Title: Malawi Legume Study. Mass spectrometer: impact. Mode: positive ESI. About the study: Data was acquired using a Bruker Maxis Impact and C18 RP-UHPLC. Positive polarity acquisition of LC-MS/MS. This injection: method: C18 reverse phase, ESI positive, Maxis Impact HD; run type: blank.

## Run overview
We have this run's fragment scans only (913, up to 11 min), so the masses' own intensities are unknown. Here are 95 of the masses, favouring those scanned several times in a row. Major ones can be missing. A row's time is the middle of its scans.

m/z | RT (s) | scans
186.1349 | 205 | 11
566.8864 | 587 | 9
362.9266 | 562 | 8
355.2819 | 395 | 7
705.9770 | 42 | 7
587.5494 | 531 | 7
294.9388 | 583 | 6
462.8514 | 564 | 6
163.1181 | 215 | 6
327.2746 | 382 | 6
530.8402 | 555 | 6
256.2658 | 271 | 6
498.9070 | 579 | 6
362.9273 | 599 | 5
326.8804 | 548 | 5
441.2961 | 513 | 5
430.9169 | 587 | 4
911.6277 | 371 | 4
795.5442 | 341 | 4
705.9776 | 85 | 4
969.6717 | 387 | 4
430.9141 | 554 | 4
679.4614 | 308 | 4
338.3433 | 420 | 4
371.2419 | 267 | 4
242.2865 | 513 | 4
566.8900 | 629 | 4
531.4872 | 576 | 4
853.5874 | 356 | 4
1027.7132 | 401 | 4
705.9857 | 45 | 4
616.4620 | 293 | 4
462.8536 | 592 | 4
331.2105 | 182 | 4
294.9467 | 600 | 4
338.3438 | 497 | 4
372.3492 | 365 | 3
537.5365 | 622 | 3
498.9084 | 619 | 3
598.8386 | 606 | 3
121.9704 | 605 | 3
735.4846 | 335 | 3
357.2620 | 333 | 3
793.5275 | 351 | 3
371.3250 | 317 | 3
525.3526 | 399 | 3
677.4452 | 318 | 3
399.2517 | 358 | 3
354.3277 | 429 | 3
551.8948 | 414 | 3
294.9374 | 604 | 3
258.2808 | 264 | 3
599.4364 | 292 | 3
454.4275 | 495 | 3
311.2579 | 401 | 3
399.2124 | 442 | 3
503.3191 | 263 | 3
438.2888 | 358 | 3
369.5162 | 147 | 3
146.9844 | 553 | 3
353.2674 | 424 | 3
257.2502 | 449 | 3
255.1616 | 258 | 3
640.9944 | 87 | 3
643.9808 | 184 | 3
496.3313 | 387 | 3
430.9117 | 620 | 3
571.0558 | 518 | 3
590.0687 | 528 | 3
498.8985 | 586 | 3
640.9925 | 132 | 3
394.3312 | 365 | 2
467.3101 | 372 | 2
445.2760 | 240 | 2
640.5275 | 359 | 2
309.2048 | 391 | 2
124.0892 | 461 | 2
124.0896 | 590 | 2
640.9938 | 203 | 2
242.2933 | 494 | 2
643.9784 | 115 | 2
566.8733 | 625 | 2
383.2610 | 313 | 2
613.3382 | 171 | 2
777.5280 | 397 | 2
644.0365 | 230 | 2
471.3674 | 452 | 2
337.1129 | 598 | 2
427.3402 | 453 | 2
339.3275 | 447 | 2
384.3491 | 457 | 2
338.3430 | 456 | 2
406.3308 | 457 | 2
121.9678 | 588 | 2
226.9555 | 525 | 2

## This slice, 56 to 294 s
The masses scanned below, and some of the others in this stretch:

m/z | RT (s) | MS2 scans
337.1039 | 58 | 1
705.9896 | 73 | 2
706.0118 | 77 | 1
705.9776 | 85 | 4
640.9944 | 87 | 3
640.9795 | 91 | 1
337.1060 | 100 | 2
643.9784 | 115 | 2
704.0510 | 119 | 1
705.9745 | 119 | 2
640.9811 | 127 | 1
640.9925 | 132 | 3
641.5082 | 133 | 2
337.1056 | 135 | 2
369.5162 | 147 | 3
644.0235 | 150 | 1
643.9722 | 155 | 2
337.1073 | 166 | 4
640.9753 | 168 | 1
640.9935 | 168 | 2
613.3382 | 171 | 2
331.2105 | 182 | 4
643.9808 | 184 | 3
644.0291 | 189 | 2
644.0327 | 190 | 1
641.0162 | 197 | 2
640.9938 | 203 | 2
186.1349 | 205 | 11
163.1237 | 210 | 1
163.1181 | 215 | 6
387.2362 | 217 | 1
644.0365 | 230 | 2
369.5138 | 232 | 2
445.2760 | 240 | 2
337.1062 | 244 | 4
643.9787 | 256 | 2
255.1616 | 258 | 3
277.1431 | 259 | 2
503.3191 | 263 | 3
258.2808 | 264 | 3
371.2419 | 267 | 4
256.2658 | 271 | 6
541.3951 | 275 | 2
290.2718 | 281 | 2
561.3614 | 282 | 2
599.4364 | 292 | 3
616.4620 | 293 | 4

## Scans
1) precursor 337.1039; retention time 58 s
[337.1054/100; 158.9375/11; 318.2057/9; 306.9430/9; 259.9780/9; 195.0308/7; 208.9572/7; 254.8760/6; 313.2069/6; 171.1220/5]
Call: Best ion formula, uncertain: C18H18NaO5+. Another ion of the same compound would help confirm this.

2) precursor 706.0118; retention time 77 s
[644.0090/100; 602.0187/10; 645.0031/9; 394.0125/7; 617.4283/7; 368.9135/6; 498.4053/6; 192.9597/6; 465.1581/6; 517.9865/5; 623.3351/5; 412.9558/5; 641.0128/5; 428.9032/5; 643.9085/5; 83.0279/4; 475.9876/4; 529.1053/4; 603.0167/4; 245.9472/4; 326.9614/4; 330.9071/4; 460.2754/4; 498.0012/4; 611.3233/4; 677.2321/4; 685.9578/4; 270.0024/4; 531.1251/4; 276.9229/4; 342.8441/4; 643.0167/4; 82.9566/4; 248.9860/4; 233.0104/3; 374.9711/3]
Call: Formula C19H21BrFN5O18 ([M+H]+), rings plus double bonds: 11. No structure assigned.
Assigned peaks:
  m/z 83.0279 C5H4F+
  m/z 529.1053 C16H22FN4O15+ (C3BrNO3 lost)

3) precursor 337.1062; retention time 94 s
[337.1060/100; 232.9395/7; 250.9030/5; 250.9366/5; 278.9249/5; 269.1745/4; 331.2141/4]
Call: Best ion formula, uncertain: C18H18NaO5+. Another ion of the same compound would help confirm this.

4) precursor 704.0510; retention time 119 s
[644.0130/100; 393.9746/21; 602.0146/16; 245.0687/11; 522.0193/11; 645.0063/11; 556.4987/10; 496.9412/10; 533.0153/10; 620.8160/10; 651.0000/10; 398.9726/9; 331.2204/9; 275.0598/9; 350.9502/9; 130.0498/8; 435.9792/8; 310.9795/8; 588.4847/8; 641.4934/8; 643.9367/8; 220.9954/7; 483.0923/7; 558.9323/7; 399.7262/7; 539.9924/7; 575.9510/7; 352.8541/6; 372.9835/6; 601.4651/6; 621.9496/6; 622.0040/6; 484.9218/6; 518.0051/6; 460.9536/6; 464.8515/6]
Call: Level 4: C18H20F3N3O23 | [M+H]+.
Assigned peaks:
  m/z 130.0498 C5H8NO3+
  m/z 644.0130 C15H16F2N3O23+ (C3H5F lost)
  m/z 645.0063 C17H16F3O23+ (CH5N3 lost)
  m/z 651.0000 C18H14F3N2O21+ (2 H2O + NH3 lost)

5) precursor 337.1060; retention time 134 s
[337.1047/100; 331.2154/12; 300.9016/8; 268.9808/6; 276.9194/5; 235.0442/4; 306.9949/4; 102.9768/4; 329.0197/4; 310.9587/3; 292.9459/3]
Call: Best ion formula, uncertain: C18H18NaO5+. Another ion of the same compound would help confirm this.

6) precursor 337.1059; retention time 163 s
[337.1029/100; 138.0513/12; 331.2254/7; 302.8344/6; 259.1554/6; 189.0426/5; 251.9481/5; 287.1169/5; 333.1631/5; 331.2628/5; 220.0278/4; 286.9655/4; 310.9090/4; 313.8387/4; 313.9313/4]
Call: Best ion formula, uncertain: C18H18NaO5+. Another ion of the same compound would help confirm this.

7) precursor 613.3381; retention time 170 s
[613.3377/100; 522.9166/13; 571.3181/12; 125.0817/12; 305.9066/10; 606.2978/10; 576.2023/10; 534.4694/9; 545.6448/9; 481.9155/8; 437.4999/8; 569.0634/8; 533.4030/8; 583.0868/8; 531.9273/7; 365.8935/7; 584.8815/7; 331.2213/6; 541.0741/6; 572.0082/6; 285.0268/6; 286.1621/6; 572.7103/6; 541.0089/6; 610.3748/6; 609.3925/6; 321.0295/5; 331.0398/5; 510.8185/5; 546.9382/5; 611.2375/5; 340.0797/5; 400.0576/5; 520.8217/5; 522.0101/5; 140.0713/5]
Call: Best ion formula, uncertain: C26H54NaO14+. Another ion of the same compound would help confirm this.

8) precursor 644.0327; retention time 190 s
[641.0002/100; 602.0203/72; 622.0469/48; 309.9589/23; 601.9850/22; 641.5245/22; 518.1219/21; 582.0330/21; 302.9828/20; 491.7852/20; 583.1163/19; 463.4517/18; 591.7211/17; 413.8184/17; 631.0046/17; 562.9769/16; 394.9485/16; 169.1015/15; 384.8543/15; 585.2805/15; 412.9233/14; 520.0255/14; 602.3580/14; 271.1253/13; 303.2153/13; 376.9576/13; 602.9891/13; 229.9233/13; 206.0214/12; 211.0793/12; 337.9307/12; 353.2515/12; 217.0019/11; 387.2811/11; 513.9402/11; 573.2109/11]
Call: Losses from the precursor: C2H2O to 602.0203, C3H6 to 601.9850.

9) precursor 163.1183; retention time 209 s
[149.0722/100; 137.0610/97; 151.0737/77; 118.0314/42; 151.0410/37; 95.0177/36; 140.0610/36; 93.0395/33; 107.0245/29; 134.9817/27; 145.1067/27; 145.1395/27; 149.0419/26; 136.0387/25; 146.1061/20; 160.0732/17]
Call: Losses from the precursor: H2O to 145.1067.

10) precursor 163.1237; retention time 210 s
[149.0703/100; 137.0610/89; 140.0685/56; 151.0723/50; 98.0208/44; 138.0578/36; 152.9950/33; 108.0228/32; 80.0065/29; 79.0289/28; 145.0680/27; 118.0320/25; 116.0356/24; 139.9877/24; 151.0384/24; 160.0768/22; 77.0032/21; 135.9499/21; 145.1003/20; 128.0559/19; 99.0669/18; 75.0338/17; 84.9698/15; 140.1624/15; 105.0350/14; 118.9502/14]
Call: Unassigned.

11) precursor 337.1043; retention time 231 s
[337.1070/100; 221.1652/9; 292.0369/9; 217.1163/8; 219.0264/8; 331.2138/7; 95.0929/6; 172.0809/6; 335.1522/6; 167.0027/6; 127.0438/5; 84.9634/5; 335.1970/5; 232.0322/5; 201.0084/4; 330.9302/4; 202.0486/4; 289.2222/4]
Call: Best ion formula, uncertain: C18H18NaO5+. Another ion of the same compound would help confirm this.

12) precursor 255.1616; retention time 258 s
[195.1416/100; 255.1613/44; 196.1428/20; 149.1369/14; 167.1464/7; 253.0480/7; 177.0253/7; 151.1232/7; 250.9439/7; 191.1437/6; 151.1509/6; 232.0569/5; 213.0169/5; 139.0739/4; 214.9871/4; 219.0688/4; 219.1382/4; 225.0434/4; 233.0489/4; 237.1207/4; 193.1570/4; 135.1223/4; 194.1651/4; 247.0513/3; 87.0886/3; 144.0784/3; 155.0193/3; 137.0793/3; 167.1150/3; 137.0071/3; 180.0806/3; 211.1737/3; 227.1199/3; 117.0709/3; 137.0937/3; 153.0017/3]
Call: Composition C14H23O4+; not identified further. A better scan would help confirm this. Much of the strong signal is not assigned to this ion.

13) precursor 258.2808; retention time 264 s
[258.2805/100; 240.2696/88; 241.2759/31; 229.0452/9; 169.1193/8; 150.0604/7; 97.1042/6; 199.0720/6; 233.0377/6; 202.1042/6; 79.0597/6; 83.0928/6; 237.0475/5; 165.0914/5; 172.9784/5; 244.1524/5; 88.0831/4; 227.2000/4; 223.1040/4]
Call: Likely formula C16H35NO ([M+H]+, ion C16H36NO+).
Assigned peaks:
  m/z 240.2696 C16H34N+ (H2O lost)
  m/z 258.2805 C16H36NO+ (precursor)
Chance of each structure for C16H35NO [M+H]+:
  1-aminohexadecan-2-ol, CCCCCCCCCCCCCCC(O)CN 35%
  not listed 65%

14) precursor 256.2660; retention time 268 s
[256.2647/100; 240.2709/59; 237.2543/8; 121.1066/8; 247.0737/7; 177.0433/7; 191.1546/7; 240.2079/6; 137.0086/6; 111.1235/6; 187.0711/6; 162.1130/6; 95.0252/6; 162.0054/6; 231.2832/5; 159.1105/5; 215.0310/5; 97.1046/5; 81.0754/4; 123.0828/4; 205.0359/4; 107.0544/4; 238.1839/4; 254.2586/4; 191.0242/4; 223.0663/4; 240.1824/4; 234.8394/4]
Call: Best ion formula, uncertain: C16H34NO+. A better scan would help confirm this.

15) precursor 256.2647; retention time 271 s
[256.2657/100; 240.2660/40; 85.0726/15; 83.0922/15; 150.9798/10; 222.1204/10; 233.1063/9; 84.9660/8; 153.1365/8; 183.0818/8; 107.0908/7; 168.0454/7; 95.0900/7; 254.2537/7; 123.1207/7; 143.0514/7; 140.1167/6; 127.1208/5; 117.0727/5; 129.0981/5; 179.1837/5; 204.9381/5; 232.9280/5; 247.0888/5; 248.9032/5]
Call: Best ion formula, uncertain: C16H34NO+. A better scan would help confirm this.

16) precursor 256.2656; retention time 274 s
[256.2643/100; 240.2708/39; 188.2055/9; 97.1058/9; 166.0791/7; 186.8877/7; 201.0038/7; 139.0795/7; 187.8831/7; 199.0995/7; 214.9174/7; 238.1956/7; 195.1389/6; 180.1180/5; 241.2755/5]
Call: Best ion formula, uncertain: C16H34NO+. A better scan would help confirm this.

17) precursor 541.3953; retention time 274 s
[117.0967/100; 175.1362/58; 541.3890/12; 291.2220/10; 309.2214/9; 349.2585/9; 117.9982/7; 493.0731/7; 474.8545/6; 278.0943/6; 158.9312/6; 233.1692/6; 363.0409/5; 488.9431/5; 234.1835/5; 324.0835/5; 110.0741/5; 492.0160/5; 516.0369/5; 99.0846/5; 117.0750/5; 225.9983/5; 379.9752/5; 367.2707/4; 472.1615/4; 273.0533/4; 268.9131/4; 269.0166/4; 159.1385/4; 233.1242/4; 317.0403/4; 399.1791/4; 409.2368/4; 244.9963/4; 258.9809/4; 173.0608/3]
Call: Composition C27H57O10+; not identified further. Much of the strong signal is not assigned to this ion.

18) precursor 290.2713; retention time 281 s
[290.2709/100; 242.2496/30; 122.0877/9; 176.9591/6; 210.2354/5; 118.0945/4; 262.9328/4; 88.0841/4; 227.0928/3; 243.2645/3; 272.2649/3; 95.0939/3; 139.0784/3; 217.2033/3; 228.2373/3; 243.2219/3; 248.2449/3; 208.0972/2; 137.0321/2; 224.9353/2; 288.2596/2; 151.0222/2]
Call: Best ion formula, uncertain: C16H36NO3+. A better scan would help confirm this.

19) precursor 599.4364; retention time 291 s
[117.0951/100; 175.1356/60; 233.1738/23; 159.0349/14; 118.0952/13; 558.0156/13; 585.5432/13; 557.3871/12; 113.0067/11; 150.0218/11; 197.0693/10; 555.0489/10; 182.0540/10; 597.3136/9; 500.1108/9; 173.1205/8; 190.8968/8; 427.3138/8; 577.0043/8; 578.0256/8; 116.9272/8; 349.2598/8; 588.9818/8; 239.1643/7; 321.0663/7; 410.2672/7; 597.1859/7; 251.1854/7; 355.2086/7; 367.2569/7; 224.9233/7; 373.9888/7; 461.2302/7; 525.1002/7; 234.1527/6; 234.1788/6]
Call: Composition C30H63O11+; not identified further. Much of the strong signal is not assigned to this ion.

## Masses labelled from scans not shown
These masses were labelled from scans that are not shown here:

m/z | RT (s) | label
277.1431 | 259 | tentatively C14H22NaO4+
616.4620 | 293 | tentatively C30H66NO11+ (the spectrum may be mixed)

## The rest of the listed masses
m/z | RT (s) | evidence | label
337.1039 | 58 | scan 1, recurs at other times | tentatively C18H18NaO5+ (perhaps background, or a peak's tail)
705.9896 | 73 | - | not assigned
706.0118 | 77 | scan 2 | probably C19H21BrFN5O18 [M+H]+
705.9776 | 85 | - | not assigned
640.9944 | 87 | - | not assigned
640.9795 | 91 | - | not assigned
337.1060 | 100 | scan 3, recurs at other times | tentatively C18H18NaO5+ (perhaps background, or a peak's tail)
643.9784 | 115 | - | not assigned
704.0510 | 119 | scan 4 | probably C18H20F3N3O23 [M+H]+
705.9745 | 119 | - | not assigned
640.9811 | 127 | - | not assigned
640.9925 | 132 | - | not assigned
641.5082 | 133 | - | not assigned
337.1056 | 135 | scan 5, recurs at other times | tentatively C18H18NaO5+ (perhaps background, or a peak's tail)
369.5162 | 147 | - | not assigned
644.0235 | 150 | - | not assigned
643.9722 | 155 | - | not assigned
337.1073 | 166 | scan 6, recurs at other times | tentatively C18H18NaO5+ (perhaps background, or a peak's tail)
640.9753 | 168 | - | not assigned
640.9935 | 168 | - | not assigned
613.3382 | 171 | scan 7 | tentatively C26H54NaO14+
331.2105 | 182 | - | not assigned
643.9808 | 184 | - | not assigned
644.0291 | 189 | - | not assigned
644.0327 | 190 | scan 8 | not assigned
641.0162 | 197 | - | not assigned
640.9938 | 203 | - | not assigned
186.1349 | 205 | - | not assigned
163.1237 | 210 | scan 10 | not assigned
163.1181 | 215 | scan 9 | not assigned
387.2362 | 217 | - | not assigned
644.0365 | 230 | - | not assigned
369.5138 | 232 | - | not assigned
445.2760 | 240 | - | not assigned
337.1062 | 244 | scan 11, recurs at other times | tentatively C18H18NaO5+ (perhaps background, or a peak's tail)
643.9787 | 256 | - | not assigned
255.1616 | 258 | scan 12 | probably C14H23O4+ (the spectrum may be mixed)
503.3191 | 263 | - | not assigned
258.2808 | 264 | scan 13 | probably C16H35NO [M+H]+
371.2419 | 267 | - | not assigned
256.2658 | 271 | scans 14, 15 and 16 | tentatively C16H34NO+
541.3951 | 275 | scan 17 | probably C27H57O10+ (the spectrum may be mixed)
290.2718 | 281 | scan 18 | tentatively C16H36NO3+
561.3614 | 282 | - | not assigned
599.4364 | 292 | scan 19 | probably C30H63O11+ (the spectrum may be mixed)